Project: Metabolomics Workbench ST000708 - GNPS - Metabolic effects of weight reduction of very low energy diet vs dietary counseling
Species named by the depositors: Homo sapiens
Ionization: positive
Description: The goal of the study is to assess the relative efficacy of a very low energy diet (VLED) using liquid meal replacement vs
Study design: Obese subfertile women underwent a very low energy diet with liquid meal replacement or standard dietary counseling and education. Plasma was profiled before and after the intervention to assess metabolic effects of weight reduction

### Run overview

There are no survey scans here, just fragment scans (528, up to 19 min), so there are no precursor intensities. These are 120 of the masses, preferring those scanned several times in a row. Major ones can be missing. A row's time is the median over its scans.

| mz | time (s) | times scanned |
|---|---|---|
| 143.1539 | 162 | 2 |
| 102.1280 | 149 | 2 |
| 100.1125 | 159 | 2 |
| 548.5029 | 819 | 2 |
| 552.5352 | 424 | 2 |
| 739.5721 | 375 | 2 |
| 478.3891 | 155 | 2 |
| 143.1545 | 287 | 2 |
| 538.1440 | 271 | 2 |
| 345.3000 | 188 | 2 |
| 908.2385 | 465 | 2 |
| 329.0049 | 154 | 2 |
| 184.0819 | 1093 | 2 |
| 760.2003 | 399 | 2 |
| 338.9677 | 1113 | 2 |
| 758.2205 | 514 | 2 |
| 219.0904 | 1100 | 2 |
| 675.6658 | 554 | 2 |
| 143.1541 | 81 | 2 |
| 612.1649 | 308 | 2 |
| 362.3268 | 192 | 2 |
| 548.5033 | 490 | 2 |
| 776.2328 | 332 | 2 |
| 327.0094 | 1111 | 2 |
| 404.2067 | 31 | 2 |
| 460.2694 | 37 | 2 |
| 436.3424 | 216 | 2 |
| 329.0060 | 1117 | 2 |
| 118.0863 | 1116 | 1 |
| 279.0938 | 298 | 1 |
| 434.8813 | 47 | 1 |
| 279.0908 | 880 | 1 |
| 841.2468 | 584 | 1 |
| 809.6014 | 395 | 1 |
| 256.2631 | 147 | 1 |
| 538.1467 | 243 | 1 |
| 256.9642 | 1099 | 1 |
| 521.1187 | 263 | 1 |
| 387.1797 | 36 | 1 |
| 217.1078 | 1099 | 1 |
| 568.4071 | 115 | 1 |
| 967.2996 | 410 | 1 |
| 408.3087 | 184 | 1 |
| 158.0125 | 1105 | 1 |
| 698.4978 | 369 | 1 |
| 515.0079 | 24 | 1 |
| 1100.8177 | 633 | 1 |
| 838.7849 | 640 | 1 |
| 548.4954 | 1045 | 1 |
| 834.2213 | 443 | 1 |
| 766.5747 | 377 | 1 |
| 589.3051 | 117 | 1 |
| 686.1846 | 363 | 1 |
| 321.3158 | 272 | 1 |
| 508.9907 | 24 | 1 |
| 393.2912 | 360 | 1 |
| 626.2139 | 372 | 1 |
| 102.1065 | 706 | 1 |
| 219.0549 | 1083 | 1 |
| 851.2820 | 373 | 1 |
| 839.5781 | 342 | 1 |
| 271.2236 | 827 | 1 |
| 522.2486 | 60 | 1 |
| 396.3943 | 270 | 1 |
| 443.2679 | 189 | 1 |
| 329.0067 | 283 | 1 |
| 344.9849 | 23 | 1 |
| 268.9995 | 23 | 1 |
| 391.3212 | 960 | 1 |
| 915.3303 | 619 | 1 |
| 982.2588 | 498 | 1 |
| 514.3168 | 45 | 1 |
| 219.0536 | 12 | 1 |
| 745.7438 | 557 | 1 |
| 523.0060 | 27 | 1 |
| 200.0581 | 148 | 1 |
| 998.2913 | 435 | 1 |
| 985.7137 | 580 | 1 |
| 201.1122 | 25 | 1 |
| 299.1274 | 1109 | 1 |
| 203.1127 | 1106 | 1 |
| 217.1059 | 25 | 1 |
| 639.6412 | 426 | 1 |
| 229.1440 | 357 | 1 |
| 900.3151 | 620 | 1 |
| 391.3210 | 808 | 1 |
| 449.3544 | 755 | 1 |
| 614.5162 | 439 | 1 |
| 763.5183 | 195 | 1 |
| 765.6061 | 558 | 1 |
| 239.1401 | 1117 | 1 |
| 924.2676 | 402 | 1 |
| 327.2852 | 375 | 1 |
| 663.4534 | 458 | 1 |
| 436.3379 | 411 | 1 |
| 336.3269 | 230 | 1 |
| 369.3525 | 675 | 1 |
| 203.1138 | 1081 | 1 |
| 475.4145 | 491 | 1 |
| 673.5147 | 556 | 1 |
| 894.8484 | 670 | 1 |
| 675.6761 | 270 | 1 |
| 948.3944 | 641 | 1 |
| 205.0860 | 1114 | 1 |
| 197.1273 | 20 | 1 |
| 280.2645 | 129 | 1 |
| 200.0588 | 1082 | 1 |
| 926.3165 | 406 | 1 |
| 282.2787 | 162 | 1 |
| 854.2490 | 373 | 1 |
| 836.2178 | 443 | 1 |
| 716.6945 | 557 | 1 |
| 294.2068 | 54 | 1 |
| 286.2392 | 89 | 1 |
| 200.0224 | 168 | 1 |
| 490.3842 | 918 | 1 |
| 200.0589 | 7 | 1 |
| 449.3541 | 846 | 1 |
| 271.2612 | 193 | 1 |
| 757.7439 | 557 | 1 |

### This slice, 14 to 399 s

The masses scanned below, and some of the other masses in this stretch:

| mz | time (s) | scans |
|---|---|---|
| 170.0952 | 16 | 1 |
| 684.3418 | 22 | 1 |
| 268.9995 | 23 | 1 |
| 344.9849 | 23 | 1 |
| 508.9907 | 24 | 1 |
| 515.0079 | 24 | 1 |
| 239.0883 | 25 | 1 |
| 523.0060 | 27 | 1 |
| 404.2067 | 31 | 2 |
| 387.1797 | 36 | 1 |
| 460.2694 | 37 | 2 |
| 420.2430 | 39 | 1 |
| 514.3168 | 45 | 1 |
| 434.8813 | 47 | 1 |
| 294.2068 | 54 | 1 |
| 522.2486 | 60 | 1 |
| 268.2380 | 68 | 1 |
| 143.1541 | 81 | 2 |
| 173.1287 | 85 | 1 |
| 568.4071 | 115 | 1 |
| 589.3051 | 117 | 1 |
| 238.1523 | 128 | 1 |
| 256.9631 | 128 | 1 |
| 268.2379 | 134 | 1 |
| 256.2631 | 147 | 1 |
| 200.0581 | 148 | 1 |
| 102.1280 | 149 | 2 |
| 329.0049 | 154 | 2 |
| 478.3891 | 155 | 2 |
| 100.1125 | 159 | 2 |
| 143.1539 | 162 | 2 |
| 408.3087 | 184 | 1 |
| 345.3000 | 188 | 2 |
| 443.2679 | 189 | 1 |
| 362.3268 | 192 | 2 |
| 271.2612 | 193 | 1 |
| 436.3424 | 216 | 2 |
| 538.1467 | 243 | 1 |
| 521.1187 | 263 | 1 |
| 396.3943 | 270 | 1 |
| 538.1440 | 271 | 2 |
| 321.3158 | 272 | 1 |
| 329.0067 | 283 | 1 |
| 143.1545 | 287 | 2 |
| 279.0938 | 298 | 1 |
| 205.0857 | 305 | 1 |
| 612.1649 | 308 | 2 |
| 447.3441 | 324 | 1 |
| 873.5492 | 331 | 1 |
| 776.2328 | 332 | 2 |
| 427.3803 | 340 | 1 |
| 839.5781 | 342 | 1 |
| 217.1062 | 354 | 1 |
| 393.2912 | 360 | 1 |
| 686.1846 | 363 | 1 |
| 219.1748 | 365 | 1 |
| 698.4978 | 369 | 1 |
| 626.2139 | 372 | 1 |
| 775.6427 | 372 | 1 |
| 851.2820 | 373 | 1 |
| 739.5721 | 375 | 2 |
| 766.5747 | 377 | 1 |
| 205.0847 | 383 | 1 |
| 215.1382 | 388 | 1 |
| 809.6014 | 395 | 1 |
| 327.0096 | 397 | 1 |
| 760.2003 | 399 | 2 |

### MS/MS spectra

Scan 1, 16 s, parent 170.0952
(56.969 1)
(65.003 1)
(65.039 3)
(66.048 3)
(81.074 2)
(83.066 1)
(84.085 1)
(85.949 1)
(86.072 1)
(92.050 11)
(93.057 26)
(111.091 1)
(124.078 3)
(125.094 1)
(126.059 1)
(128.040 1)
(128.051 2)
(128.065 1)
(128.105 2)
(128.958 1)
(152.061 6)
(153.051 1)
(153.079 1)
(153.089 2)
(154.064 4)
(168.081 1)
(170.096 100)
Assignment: Composition C12H12N+; not identified further. Class: Benzene and substituted derivatives.
Annotated peaks:
- m/z 170.096 precursor
- m/z 154.064 C11H8N+
- m/z 152.061 C12H8+•
- m/z 93.057 C6H7N+•
- m/z 92.050 C6H6N+
- m/z 65.039 C5H5+

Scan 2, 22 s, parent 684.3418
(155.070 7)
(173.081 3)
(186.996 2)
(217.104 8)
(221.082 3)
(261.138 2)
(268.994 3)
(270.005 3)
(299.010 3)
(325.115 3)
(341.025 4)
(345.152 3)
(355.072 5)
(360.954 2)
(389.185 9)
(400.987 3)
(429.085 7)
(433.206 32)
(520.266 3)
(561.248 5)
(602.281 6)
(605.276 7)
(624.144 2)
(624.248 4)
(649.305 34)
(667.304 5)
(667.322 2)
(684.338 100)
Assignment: Ion C30H54NO16+, likely [M+NH4]+ of C30H50O16; structure open. Class: Carboxylic acids and derivatives.
Ranked candidates for C30H50O16 [M+NH4]+:
- O=C(O)CCCCC(=O)OCCOCCOC(=O)CCCCC(=O)OCCOCCOC(=O)CCCCC(=O)OCCOCCO (in silico) (0.20)
- not listed (0.80)
Annotated peaks:
- m/z 684.338 precursor
- m/z 649.305 C30H49O15+
- m/z 605.276 C28H45O14+
- m/z 602.281 C28H44NO13+
- m/z 433.206 C20H33O10+
- m/z 429.085 C14H21O15+
- m/z 345.152 C16H25O8+
- m/z 173.081 C8H13O4+
- m/z 155.070 C8H11O3+

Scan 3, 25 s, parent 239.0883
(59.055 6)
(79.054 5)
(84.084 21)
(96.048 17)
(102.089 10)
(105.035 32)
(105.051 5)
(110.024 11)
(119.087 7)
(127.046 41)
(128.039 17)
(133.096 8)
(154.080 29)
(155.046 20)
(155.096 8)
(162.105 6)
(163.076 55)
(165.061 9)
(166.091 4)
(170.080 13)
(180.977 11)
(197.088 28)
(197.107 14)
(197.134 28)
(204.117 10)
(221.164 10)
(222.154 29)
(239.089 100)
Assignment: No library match. No confident formula. Fragments with one fitting formula: 133.096 C5H13N2O2+, 79.054 C6H7+.

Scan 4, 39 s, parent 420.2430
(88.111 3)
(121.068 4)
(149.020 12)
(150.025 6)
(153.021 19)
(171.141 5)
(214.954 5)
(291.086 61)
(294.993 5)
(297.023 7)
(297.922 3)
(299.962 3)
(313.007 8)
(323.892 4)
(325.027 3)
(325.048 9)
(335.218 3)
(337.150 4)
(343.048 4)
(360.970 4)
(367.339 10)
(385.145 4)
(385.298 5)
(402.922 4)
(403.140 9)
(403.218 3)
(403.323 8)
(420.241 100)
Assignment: Ion formula probably C20H38NO6S+.

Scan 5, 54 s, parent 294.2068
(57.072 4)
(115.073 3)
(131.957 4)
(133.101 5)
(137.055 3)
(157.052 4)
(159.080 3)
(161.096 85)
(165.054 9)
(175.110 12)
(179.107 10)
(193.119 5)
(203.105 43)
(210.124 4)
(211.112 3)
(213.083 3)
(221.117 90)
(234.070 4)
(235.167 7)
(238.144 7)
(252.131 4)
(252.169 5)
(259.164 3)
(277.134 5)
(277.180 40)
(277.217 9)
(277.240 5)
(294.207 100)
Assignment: Composition C17H28NO3+; not identified further.
Annotated peaks:
- m/z 294.207 precursor
- m/z 277.180 C17H25O3+
- m/z 238.144 C13H20NO3+
- m/z 221.117 C13H17O3+
- m/z 179.107 C11H15O2+
- m/z 165.054 C9H9O3+
- m/z 161.096 C11H13O+
- m/z 133.101 C10H13+

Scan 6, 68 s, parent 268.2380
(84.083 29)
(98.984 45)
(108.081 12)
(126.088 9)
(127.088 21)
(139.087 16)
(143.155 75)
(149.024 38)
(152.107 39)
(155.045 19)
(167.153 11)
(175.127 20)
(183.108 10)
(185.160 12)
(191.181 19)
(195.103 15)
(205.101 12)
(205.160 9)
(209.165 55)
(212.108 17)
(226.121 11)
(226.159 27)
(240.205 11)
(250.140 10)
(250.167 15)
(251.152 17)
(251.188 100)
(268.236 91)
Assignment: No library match. No confident formula. Precursor loses C2H4 to 240.205. Fragments with one fitting formula: 143.155 C8H19N2+, 127.088 C6H11N2O+, 108.081 C7H10N+.

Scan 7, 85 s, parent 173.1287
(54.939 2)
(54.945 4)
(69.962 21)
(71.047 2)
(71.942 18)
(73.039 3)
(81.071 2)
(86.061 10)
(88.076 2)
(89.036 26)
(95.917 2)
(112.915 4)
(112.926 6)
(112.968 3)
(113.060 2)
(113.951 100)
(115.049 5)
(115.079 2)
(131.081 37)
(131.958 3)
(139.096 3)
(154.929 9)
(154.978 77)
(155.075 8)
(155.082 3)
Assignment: Ion formula probably C8H17N2O2+. Some main peaks are unassigned, so the spectrum may be mixed.

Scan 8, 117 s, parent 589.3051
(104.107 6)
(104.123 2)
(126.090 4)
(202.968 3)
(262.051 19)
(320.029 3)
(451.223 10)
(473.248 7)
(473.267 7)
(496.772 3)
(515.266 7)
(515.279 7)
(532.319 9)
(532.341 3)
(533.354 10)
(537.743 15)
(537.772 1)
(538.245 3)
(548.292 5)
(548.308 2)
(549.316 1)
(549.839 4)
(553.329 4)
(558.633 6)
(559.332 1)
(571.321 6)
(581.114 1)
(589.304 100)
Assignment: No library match. No confident formula. Precursor loses HCl to 553.329. Fragments with one fitting formula: 104.107 C5H14NO+.

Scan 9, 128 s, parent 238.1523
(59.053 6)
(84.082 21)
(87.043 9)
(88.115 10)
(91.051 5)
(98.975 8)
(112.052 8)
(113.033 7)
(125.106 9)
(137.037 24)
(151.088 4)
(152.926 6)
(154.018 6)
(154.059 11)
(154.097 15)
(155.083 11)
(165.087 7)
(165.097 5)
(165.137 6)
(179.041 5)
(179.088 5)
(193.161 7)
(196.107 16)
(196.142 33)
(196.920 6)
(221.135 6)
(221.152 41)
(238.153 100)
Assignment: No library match. No confident formula. Precursor loses C2H2O to 196.142. Fragments with one fitting formula: 87.043 C4H7O2+, 84.082 C5H10N+.

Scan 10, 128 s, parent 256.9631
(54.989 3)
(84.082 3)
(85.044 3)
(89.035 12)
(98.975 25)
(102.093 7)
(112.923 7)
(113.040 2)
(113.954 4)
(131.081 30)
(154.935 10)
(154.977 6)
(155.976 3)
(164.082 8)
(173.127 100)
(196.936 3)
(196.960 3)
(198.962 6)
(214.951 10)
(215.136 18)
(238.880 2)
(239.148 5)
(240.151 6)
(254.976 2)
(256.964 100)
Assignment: Reads as inorganic or metal-containing ion.

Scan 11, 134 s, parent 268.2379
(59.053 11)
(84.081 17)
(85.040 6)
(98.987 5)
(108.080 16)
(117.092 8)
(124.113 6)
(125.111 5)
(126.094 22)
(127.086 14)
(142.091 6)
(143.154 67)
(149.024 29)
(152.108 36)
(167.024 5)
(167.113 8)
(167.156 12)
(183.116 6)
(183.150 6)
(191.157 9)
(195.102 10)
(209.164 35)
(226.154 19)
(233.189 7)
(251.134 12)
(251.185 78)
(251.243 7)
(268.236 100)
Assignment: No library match. No confident formula. Precursor loses C3H9N to 209.164. Fragments with one fitting formula: 143.154 C8H19N2+, 85.040 C3H5N2O+, 84.081 C5H10N+.

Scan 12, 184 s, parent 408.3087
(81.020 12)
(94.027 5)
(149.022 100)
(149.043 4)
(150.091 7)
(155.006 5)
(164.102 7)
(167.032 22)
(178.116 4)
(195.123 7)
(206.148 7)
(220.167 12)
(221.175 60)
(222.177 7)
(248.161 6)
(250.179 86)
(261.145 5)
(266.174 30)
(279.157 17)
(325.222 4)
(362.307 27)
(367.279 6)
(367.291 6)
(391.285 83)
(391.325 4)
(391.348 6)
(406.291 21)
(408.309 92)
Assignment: Composition C24H42NO4+; not identified further.
Annotated peaks:
- m/z 408.309 precursor
- m/z 391.285 C24H39O4+
- m/z 362.307 C23H40NO2+
- m/z 279.157 C16H23O4+
- m/z 266.174 C15H24NO3+
- m/z 250.179 C15H24NO2+
- m/z 221.175 C11H25O4+
- m/z 150.091 C9H12NO+
- m/z 149.022 C8H5O3+

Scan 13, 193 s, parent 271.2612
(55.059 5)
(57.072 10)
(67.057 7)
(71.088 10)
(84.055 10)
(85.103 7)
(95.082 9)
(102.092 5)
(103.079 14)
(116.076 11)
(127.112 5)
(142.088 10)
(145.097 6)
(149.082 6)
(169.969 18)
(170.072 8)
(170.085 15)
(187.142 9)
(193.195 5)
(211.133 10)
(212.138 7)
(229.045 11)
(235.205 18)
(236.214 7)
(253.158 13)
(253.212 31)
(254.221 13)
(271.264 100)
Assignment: Ion formula probably C17H35O2+. A better scan would help confirm this.

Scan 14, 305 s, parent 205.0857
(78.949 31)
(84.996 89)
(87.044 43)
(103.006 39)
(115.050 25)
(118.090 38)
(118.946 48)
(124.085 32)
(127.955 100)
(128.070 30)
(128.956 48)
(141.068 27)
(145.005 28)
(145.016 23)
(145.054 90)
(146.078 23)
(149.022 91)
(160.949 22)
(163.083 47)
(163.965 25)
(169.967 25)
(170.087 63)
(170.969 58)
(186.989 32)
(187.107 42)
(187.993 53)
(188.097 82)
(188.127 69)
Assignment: Ion formula probably C12H13O3+. This spectrum alone may not be enough to confirm it. Some main peaks are unassigned, so the spectrum may be mixed.

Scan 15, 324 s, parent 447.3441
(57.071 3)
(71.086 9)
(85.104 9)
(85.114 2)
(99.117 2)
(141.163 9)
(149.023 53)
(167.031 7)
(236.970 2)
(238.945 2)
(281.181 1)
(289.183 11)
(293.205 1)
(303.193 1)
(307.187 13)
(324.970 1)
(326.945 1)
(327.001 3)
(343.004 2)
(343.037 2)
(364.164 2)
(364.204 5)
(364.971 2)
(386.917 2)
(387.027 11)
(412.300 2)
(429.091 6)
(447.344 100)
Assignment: Ion formula probably C28H47O4+.
Annotated peaks:
- m/z 447.344 precursor
- m/z 149.023 C8H5O3+
- m/z 141.163 C10H21+
- m/z 99.117 C7H15+
- m/z 71.086 C5H11+

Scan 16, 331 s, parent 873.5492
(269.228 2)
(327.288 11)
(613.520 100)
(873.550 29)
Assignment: Lipid PI 37:4 (C46H81O13P, [M+H]+); chains and positions are not fixed.
Annotated peaks:
- m/z 873.550 precursor
- m/z 613.520 C40H69O4+
- m/z 327.288 C20H39O3+

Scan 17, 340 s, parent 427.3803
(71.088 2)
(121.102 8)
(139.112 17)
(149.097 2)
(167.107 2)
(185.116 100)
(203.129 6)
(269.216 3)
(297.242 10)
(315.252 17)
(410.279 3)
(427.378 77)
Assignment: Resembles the [M+H]+ spectrum of Bis(2-ethylhexyl) nonanedioate (CCCCC(CC)COC(=O)CCCCCCCC(=O)OCC(CC)CCCC, m/z 413.3625); the precursor differs by +CH2. Likely C26H50O4, observed as [M+H]+. The link is tentative.
Annotated peaks:
- m/z 427.378 precursor
- m/z 185.116 C10H17O3+
- m/z 167.107 C10H15O2+
- m/z 149.097 C10H13O+
- m/z 139.112 C9H15O+
- m/z 121.102 C9H13+

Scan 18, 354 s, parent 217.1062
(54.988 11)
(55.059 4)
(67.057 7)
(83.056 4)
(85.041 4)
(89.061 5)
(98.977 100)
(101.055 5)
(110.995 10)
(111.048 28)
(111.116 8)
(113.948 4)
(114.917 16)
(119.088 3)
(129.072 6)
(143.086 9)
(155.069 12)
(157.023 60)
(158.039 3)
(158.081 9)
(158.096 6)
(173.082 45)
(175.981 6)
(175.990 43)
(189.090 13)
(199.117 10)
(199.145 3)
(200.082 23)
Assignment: Ion formula probably C10H17O5+. This spectrum alone may not be enough to confirm it. Some main peaks are unassigned, so the spectrum may be mixed.

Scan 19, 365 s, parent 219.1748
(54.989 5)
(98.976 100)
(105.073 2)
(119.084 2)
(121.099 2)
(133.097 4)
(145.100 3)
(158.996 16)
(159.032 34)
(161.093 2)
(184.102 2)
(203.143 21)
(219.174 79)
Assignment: Ion formula probably C15H23O+. This spectrum alone may not be enough to confirm it. Some main peaks are unassigned, so the spectrum may be mixed.

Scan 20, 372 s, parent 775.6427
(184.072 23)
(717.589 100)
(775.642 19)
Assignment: Ion formula probably C42H88N4O6P+. This ion alone may not settle the call.
Annotated peaks:
- m/z 775.642 precursor
- m/z 717.589 C40H82N2O6P+

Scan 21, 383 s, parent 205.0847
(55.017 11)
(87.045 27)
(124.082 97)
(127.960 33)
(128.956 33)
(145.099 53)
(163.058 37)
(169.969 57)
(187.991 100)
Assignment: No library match. No confident formula. Fragments with one fitting formula: 87.045 C4H7O2+, 55.017 C3H3O+.

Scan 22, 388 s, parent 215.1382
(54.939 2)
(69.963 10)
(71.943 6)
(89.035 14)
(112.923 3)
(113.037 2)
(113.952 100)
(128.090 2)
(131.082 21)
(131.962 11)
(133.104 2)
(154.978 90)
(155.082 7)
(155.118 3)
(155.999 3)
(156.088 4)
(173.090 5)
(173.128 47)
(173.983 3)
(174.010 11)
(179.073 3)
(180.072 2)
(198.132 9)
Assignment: Ion formula probably C10H19N2O3+. This ion alone may not settle the call. Some main peaks are unassigned, so the spectrum may be mixed.

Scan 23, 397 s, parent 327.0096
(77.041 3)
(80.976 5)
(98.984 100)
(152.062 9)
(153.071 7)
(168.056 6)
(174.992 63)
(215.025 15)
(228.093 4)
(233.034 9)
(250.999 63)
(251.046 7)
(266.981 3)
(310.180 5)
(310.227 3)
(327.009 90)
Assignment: Ion C9H19Cl3O4P+, likely [M+H]+ of C9H18Cl3O4P; structure open. Class: Organic phosphoric acids and derivatives.
Ranked candidates for C9H18Cl3O4P [M+H]+:
- Tris(1-chloro-2-propyl)phosphate, CC(CCl)OP(=O)(OC(C)CCl)OC(C)CCl (0.15)
- Tris(3-chloropropyl) phosphate, O=P(OCCCCl)(OCCCCl)OCCCCl (0.03)
- not listed (0.82)

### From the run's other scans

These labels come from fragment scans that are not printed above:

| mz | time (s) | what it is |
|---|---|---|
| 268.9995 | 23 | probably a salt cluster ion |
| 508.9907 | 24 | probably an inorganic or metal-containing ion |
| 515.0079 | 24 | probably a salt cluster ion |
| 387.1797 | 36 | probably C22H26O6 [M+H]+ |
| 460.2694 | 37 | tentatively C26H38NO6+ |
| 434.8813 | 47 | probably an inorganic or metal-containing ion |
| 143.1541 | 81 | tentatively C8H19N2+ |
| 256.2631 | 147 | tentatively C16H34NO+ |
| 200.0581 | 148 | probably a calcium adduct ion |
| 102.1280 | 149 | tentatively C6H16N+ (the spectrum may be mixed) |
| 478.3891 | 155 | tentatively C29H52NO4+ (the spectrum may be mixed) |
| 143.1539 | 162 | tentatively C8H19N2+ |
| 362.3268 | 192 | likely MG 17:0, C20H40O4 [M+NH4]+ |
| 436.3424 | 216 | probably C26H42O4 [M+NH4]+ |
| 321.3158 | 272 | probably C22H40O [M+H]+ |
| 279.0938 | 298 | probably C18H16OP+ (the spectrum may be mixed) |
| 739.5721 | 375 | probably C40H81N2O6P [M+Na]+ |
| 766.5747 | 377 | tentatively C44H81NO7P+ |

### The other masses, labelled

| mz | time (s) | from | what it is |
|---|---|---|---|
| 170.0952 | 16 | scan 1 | C12H12N+ |
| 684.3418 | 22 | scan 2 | probably C30H50O16 [M+NH4]+ |
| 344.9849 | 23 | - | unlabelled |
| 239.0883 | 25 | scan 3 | unlabelled |
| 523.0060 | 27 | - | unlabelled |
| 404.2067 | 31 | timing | probably [M+NH4]+ of the molecule that gives 387.1797 (C22H26O6) |
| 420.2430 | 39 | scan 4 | tentatively C20H38NO6S+ |
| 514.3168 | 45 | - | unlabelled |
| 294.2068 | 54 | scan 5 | C17H28NO3+ |
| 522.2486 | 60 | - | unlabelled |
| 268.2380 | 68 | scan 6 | unlabelled |
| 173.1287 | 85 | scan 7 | tentatively C8H17N2O2+ (the spectrum may be mixed) |
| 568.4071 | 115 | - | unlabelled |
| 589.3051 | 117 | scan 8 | unlabelled |
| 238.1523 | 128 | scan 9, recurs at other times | unlabelled (perhaps background, or a peak's tail) |
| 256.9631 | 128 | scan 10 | probably an inorganic or metal-containing ion |
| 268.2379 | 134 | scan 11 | unlabelled |
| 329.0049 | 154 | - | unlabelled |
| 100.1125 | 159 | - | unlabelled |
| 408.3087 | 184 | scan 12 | C24H42NO4+ |
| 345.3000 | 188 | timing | probably [M+H]+ of the molecule that gives 362.3268 (likely MG 17:0) |
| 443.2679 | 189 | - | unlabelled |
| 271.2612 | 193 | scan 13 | tentatively C17H35O2+ |
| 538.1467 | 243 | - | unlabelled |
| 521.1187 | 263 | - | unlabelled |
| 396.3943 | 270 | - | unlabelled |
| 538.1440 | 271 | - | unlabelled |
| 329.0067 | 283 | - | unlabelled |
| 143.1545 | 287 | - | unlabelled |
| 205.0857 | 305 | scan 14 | tentatively C12H13O3+ (the spectrum may be mixed) |
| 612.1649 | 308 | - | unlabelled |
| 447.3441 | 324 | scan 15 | tentatively C28H47O4+ |
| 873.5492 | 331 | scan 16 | PI 37:4, C46H81O13P [M+H]+ |
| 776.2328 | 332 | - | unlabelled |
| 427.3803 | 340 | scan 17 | probably C26H50O4 [M+H]+ |
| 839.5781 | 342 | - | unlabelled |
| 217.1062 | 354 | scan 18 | tentatively C10H17O5+ (the spectrum may be mixed) |
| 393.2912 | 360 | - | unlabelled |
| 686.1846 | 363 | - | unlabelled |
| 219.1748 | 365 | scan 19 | tentatively C15H23O+ (the spectrum may be mixed) |
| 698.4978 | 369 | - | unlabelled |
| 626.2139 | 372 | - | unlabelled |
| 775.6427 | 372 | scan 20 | tentatively C42H88N4O6P+ |
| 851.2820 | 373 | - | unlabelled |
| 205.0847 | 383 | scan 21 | unlabelled |
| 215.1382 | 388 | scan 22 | tentatively C10H19N2O3+ (the spectrum may be mixed) |
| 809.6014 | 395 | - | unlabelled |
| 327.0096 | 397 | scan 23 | probably C9H18Cl3O4P [M+H]+ |
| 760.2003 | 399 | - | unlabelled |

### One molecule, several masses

- At 36 s, 2 masses probably come from one molecule, C22H26O6: 387.1797 [M+H]+ and 404.2067 [M+NH4]+.
- At 192 s, 2 masses probably come from one molecule, likely MG 17:0 (C20H40O4): 362.3268 [M+NH4]+ and 345.3000 [M+H]+.